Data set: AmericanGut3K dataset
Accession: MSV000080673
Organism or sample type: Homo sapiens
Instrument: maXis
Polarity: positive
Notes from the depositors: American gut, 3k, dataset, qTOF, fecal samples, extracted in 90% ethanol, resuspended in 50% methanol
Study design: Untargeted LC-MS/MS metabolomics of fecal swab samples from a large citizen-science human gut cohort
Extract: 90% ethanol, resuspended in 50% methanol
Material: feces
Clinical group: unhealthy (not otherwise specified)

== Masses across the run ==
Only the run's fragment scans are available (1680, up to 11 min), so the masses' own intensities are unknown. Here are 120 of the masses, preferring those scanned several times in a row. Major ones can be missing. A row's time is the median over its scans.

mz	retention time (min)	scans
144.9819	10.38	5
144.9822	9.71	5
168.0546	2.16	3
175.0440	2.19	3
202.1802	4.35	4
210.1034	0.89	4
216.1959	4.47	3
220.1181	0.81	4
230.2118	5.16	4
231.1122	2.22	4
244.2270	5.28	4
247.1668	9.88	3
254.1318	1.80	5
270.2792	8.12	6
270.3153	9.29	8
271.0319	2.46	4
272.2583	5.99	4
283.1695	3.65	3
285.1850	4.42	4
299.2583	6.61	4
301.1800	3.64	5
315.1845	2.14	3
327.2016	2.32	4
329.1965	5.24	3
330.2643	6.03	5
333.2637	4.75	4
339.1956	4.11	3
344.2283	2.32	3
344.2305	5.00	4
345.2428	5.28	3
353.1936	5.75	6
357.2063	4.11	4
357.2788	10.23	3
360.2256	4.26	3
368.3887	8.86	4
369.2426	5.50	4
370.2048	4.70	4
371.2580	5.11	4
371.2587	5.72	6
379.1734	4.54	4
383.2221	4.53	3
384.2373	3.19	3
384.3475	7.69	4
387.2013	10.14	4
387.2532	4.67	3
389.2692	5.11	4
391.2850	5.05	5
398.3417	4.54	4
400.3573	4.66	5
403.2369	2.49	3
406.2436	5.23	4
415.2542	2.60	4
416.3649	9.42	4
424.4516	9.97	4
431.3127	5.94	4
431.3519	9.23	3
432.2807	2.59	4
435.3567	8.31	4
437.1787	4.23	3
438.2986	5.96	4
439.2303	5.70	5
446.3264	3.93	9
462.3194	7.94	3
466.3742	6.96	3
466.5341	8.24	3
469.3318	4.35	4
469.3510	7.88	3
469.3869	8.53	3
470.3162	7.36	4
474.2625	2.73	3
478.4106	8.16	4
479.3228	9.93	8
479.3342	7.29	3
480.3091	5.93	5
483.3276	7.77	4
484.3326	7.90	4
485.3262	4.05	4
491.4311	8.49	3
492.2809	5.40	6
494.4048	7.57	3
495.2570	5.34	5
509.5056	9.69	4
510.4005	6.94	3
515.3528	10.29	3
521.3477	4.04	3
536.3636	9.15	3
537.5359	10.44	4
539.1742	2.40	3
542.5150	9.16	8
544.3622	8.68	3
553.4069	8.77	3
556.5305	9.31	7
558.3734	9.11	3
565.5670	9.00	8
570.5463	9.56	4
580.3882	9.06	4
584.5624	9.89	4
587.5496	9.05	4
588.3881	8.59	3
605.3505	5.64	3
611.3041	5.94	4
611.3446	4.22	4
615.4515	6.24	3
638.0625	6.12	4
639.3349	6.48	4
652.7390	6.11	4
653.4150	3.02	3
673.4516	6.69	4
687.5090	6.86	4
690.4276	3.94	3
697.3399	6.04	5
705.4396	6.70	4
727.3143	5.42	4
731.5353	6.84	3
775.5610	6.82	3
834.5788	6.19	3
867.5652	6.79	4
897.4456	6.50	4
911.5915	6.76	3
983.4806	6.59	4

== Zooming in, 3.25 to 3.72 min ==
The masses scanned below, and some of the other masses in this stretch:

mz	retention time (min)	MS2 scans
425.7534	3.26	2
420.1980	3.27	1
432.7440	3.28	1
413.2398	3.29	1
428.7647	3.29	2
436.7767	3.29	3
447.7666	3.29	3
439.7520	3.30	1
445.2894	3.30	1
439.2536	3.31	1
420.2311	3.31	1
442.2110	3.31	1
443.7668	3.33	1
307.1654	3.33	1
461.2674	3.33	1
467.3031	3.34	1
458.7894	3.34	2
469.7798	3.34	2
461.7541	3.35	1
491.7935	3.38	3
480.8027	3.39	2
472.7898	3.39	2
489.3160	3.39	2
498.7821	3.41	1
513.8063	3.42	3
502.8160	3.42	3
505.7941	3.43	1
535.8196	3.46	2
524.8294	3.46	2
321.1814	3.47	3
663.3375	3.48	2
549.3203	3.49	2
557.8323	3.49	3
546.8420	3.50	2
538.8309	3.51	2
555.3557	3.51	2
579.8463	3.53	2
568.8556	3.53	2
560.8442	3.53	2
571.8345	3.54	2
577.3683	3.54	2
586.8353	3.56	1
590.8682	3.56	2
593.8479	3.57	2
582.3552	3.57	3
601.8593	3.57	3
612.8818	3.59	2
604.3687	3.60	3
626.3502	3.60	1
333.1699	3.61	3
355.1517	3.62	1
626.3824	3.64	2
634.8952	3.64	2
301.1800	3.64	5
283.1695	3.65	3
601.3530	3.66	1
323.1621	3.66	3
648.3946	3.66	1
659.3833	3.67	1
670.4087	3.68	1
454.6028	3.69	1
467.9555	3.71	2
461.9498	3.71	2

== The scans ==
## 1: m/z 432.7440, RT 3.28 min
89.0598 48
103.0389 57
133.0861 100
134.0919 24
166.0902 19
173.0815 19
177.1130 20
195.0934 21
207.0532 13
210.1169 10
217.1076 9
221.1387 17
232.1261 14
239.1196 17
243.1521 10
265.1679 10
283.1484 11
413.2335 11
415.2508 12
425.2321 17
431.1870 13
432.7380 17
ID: Small ions: 133.0861 C6H13O3+, 103.0389 C4H7O3+, 89.0598 C4H9O2+. Often a marker: 133.0861 (polyethylene glycol unit), 89.0598 (polyethylene glycol unit); isomers are possible. No confident formula. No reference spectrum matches.

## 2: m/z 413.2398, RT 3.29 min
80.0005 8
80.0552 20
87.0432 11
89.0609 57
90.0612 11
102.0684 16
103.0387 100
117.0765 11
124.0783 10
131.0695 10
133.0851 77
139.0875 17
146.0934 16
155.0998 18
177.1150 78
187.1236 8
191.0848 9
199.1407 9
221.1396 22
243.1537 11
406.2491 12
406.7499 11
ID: Best ion formula, uncertain: C18H37O10+. A better scan would help confirm this.

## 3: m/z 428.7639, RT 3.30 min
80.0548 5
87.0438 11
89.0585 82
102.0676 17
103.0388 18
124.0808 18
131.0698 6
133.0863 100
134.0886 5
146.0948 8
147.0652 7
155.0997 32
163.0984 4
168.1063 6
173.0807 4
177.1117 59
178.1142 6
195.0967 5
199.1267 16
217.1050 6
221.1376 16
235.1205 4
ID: Small ions: 133.0863 C6H13O3+, 103.0388 C4H7O3+, 89.0585 C4H9O2+, 87.0438 C4H7O2+. Often a marker: 133.0863 (polyethylene glycol unit), 89.0585 (polyethylene glycol unit); isomers are possible. No confident formula. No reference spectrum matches.

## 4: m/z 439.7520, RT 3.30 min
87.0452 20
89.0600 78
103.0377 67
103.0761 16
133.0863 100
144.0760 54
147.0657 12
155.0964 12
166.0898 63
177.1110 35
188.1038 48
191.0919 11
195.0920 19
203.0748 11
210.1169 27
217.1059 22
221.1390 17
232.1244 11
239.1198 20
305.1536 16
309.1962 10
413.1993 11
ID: Small ions: 144.0760 C5H10N3O2+, 133.0863 C6H13O3+, 103.0761 C5H11O2+, 103.0377 C4H7O3+, 89.0600 C4H9O2+. Often a marker: 133.0863 (polyethylene glycol unit), 89.0600 (polyethylene glycol unit); isomers are possible. No confident formula. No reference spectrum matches.

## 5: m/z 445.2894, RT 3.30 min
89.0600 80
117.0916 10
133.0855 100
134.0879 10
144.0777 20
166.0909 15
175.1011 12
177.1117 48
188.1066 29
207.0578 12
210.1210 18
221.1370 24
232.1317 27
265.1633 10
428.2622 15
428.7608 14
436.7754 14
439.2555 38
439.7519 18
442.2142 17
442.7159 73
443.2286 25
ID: Precursor loses NH3 to 428.2622. Small ions: 117.0916 C6H13O2+, 89.0600 C4H9O2+. Often a marker: 89.0600 (polyethylene glycol unit); isomers are possible. No confident formula. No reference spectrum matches.

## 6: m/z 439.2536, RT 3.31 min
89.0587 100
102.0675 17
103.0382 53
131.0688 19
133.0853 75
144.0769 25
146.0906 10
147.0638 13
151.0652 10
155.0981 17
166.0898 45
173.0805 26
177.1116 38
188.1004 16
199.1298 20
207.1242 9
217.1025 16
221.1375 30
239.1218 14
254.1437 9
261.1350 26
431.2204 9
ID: Best ion formula, uncertain: C20H39O10+. Estimated probability 0.63.
Chance of each structure for C20H38O10 [M+H]+:
- 0.10 C#COCCOCCOCCOCCOCCOCCOCCOCCOCCO
- 0.07 C1COCCOCC(C2COCCOCCOCCOCCO2)OCCOCCO1
- 0.83 something else
Assigned peaks:
- 221.1375 C10H21O5+
- 177.1116 C8H17O4+
- 173.0805 C8H13O4+
- 133.0853 C6H13O3+
- 103.0382 C4H7O3+
- 89.0587 C4H9O2+

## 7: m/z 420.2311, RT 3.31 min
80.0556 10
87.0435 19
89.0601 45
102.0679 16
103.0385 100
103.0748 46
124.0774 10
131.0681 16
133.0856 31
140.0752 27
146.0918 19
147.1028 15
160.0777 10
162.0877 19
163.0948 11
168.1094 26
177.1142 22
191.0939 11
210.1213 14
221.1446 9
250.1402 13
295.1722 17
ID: Small ions: 103.0385 C4H7O3+, 89.0601 C4H9O2+, 87.0435 C4H7O2+. Often a marker: 89.0601 (polyethylene glycol unit); isomers are possible. No confident formula. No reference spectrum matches.

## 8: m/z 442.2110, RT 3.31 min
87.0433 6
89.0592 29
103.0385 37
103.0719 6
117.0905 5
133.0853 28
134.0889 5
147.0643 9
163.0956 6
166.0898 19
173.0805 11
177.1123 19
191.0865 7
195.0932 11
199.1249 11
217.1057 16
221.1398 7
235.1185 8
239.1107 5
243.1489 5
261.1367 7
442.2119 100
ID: Small ions: 103.0385 C4H7O3+, 89.0592 C4H9O2+, 87.0433 C4H7O2+. Often a marker: 89.0592 (polyethylene glycol unit); isomers are possible. No confident formula. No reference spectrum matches.

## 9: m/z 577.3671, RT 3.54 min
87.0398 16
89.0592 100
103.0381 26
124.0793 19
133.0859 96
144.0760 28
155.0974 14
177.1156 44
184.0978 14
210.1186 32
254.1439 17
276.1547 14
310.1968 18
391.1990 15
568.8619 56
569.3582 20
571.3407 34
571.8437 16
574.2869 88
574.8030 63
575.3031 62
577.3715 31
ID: Small ions: 144.0760 C5H10N3O2+, 133.0859 C6H13O3+, 103.0381 C4H7O3+, 89.0592 C4H9O2+. Often a marker: 133.0859 (polyethylene glycol unit), 89.0592 (polyethylene glycol unit); isomers are possible. No confident formula. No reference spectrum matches.

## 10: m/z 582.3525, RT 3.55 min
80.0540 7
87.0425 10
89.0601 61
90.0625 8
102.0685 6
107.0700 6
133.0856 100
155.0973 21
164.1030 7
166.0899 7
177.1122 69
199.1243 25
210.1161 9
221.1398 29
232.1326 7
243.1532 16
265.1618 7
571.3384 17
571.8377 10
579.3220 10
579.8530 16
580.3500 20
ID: Small ions: 107.0700 C4H11O3+, 89.0601 C4H9O2+. Often a marker: 89.0601 (polyethylene glycol unit); isomers are possible. No confident formula. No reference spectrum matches.

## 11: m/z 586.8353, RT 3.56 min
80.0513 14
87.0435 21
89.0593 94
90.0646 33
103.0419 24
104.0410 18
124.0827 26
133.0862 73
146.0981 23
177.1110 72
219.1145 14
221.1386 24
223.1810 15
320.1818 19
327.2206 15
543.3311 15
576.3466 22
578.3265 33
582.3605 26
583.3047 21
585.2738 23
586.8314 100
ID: Small ions: 133.0862 C6H13O3+, 89.0593 C4H9O2+, 87.0435 C4H7O2+. Often a marker: 133.0862 (polyethylene glycol unit), 89.0593 (polyethylene glycol unit); isomers are possible. No confident formula. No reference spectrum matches.

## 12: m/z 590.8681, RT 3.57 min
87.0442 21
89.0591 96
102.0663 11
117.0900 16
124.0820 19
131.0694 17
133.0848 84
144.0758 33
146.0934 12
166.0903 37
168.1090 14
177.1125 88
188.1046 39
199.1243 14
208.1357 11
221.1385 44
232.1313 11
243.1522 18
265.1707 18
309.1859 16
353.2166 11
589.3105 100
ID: Small ions: 144.0758 C5H10N3O2+, 89.0591 C4H9O2+, 87.0442 C4H7O2+. Often a marker: 89.0591 (polyethylene glycol unit); isomers are possible. No confident formula. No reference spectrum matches.

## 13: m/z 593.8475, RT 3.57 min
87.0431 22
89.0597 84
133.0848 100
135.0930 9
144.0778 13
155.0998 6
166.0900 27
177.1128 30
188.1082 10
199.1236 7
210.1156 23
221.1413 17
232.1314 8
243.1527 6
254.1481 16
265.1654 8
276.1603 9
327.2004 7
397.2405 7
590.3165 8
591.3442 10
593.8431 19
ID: Small ions: 89.0597 C4H9O2+, 87.0431 C4H7O2+. Often a marker: 89.0597 (polyethylene glycol unit); isomers are possible. No confident formula. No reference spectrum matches.

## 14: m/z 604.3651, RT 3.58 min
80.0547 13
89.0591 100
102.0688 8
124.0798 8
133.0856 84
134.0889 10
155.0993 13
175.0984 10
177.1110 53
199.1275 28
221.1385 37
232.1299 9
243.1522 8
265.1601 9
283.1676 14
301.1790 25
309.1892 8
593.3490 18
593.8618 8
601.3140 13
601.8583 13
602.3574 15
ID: Best ion formula, uncertain: C30H54NO11+. A better scan would help confirm this. Estimated probability 0.81.
Assigned peaks:
- 309.1892 C14H29O7+
- 301.1790 C19H25O3+
- 283.1676 C19H23O2+
- 221.1385 C10H21O5+
- 177.1110 C8H17O4+
- 175.0984 C11H13NO+•
- 133.0856 C6H13O3+
- 89.0591 C4H9O2+

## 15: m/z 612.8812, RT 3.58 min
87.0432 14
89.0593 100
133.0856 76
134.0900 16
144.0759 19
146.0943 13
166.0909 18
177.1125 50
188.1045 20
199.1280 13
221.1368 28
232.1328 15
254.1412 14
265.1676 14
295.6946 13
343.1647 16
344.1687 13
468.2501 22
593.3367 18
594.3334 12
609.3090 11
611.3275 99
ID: Small ions: 144.0759 C5H10N3O2+, 89.0593 C4H9O2+, 87.0432 C4H7O2+. Often a marker: 89.0593 (polyethylene glycol unit); isomers are possible. No confident formula. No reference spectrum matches.

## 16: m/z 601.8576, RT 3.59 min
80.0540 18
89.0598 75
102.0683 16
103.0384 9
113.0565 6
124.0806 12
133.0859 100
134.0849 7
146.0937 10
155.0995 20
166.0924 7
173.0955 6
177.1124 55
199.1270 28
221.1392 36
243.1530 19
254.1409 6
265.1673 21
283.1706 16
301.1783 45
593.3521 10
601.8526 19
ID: Small ions: 133.0859 C6H13O3+, 103.0384 C4H7O3+, 89.0598 C4H9O2+. Often a marker: 133.0859 (polyethylene glycol unit), 89.0598 (polyethylene glycol unit); isomers are possible. No confident formula. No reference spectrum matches.

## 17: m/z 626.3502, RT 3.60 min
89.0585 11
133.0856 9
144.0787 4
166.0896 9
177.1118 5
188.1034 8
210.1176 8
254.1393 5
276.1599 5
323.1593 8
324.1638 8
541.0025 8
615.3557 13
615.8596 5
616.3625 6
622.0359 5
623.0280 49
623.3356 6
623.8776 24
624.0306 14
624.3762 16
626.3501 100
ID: Best ion formula, uncertain: C30H53NNaO11+. Another ion of the same compound would help confirm this.

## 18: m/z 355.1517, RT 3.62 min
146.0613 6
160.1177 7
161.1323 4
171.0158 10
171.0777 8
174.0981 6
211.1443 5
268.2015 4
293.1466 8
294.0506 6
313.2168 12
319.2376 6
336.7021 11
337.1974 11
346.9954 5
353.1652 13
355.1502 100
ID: Ion formula C19H24NaO5+; adduct and structure open. Another ion of the same compound would help confirm this.

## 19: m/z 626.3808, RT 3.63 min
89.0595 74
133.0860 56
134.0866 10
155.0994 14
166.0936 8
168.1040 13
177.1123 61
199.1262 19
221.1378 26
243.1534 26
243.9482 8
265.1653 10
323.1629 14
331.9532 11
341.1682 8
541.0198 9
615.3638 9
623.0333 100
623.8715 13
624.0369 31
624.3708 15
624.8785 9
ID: Small ions: 133.0860 C6H13O3+, 89.0595 C4H9O2+. Often a marker: 133.0860 (polyethylene glycol unit), 89.0595 (polyethylene glycol unit); isomers are possible. No confident formula. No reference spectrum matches.

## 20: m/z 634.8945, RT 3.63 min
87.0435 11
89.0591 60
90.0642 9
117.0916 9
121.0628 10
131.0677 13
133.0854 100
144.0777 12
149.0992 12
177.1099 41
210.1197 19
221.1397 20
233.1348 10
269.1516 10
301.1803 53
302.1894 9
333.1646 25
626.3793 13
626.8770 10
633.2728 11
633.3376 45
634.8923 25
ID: Small ions: 117.0916 C6H13O2+, 89.0591 C4H9O2+, 87.0435 C4H7O2+. Often a marker: 89.0591 (polyethylene glycol unit); isomers are possible. No confident formula. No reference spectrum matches.

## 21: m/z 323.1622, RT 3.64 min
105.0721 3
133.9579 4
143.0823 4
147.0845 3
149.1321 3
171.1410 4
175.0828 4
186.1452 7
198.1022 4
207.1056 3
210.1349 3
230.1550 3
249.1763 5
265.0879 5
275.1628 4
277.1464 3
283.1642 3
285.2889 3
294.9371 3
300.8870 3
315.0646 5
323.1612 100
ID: Ion formula C19H24NaO3+; adduct and structure open. Another ion of the same compound would help confirm this.

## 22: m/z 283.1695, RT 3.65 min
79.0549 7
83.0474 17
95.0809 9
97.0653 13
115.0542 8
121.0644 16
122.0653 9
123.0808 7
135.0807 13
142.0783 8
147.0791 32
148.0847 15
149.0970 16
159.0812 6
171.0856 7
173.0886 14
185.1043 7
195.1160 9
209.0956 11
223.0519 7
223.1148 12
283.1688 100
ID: Ion formula C19H23O2+; adduct and structure open.

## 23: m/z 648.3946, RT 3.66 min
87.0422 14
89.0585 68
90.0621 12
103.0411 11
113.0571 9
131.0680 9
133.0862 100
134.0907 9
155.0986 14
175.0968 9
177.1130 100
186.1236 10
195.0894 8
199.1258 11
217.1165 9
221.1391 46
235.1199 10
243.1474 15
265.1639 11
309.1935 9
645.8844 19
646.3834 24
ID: Best ion formula, uncertain: C32H58NO12+. A better scan would help confirm this. Estimated probability 0.81.
Assigned peaks:
- 265.1639 C12H25O6+
- 235.1199 C13H17NO3+•
- 221.1391 C10H21O5+
- 175.0968 C8H15O4+
- 133.0862 C6H13O3+
- 103.0411 C7H5N+•
- 89.0585 C4H9O2+

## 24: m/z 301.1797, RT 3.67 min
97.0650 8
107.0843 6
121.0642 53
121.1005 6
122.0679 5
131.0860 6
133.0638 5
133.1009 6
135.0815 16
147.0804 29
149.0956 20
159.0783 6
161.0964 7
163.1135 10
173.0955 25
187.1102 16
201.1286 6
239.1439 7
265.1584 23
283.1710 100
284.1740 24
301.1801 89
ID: Ion formula C19H25O3+; adduct and structure open. Estimated probability 1.00. Likely class: Steroids and steroid derivatives.
Assigned peaks:
- 301.1801 precursor
- 265.1584 C19H21O+ loss of 2 H2O
- 239.1439 C17H19O+ loss of C2H6O2
- 187.1102 C13H15O+ loss of C6H10O2
- 173.0955 C12H13O+ loss of C7H12O2
- 161.0964 C11H13O+ loss of C8H12O2
- 149.0956 C10H13O+ loss of C9H12O2
- 147.0804 C10H11O+ loss of C9H14O2
- 133.1009 C10H13+ loss of C9H12O3
- 133.0638 C9H9O+ loss of C10H16O2
- 131.0860 C10H11+ loss of C9H14O3
- 121.1005 C9H13+ loss of C10H12O3
- 121.0642 C8H9O+ loss of C11H16O2
- 107.0843 C8H11+ loss of C11H14O3
- 97.0650 C6H9O+

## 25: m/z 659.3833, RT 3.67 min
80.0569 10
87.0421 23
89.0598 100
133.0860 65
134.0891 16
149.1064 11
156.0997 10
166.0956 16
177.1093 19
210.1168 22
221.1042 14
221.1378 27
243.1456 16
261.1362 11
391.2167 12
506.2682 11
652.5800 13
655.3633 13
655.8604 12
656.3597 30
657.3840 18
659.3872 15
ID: Small ions: 149.1064 C9H13N2+, 133.0860 C6H13O3+, 89.0598 C4H9O2+. Often a marker: 133.0860 (polyethylene glycol unit), 89.0598 (polyethylene glycol unit); isomers are possible. No confident formula. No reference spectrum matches.

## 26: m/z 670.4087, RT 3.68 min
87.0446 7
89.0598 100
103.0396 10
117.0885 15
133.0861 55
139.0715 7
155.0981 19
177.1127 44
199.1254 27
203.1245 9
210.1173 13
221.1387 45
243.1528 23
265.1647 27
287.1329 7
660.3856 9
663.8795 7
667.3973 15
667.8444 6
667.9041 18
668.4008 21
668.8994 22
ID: Small ions: 133.0861 C6H13O3+, 103.0396 C4H7O3+, 89.0598 C4H9O2+, 87.0446 C4H7O2+. Often a marker: 133.0861 (polyethylene glycol unit), 89.0598 (polyethylene glycol unit); isomers are possible. No confident formula. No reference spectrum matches.

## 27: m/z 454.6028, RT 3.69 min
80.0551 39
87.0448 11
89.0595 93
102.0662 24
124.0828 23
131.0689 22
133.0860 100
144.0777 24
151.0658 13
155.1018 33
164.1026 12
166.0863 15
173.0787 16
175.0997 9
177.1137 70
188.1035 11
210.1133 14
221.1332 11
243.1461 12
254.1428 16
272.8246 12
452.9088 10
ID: Small ions: 133.0860 C6H13O3+, 89.0595 C4H9O2+, 87.0448 C4H7O2+. Often a marker: 133.0860 (polyethylene glycol unit), 89.0595 (polyethylene glycol unit); isomers are possible. No confident formula. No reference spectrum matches.

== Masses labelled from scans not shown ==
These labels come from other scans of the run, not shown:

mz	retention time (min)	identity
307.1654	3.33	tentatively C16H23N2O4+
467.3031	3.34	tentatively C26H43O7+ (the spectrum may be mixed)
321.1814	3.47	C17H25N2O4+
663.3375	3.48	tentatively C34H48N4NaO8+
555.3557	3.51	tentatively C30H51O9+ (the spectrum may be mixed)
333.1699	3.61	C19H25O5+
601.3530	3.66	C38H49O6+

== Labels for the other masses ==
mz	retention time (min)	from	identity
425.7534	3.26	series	probably an ethoxylated polymer, one of a series 44.026 Da apart in neutral mass
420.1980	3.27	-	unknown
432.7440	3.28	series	probably an ethoxylated polymer, one of a series 44.026 Da apart in neutral mass
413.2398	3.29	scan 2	tentatively C18H37O10+, in a PEG-type series, so probably a contaminant
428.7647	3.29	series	probably an ethoxylated polymer, one of a series 44.026 Da apart in neutral mass
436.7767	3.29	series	probably an ethoxylated polymer, one of a series 44.026 Da apart in neutral mass
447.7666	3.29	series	probably an ethoxylated polymer, one of a series 44.026 Da apart in neutral mass
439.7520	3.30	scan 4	unknown
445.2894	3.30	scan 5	unknown
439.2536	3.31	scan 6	tentatively C20H39O10+, in a PEG-type series, so probably a contaminant
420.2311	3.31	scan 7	unknown
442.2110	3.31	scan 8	unknown
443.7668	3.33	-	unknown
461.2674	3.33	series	probably an ethoxylated polymer, one of a series 44.026 Da apart in neutral mass
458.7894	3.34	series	probably an ethoxylated polymer, one of a series 44.026 Da apart in neutral mass
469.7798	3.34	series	probably an ethoxylated polymer, one of a series 44.026 Da apart in neutral mass
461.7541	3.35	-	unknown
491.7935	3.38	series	probably an ethoxylated polymer, one of a series 44.026 Da apart in neutral mass
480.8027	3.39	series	probably an ethoxylated polymer, one of a series 44.026 Da apart in neutral mass
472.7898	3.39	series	probably an ethoxylated polymer, one of a series 44.026 Da apart in neutral mass
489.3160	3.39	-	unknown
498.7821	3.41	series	probably an ethoxylated polymer, one of a series 44.026 Da apart in neutral mass
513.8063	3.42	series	probably an ethoxylated polymer, one of a series 44.026 Da apart in neutral mass
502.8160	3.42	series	probably an ethoxylated polymer, one of a series 44.026 Da apart in neutral mass
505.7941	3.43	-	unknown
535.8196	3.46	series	probably an ethoxylated polymer, one of a series 44.026 Da apart in neutral mass
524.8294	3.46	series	probably an ethoxylated polymer, one of a series 44.026 Da apart in neutral mass
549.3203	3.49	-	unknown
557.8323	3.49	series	probably an ethoxylated polymer, one of a series 44.026 Da apart in neutral mass
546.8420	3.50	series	probably an ethoxylated polymer, one of a series 44.026 Da apart in neutral mass
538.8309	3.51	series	probably an ethoxylated polymer, one of a series 44.026 Da apart in neutral mass
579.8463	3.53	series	probably an ethoxylated polymer, one of a series 44.026 Da apart in neutral mass
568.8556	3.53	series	probably an ethoxylated polymer, one of a series 44.026 Da apart in neutral mass
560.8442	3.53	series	probably an ethoxylated polymer, one of a series 44.026 Da apart in neutral mass
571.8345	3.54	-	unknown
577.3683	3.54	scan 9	unknown
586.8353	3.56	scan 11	unknown
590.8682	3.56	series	probably an ethoxylated polymer, one of a series 44.026 Da apart in neutral mass
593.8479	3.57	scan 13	unknown
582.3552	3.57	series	probably an ethoxylated polymer, one of a series 44.026 Da apart in neutral mass
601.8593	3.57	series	probably an ethoxylated polymer, one of a series 44.026 Da apart in neutral mass
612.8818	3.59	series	probably an ethoxylated polymer, one of a series 44.026 Da apart in neutral mass
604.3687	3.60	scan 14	tentatively C30H54NO11+, in a PEG-type series, so probably a contaminant
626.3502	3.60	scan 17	tentatively C30H53NNaO11+
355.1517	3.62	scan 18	probably C19H24NaO5+
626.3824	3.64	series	probably an ethoxylated polymer, one of a series 44.026 Da apart in neutral mass
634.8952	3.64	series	probably an ethoxylated polymer, one of a series 44.026 Da apart in neutral mass
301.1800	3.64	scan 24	C19H25O3+
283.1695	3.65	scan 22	probably C19H23O2+
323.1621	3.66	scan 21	probably C19H24NaO3+
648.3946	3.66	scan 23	tentatively C32H58NO12+, in a PEG-type series, so probably a contaminant
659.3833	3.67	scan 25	unknown
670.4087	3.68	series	probably an ethoxylated polymer, one of a series 44.026 Da apart in neutral mass
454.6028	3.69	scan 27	unknown
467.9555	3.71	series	probably an ethoxylated polymer, one of a series 44.026 Da apart in neutral mass
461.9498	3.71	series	probably an ethoxylated polymer, one of a series 44.026 Da apart in neutral mass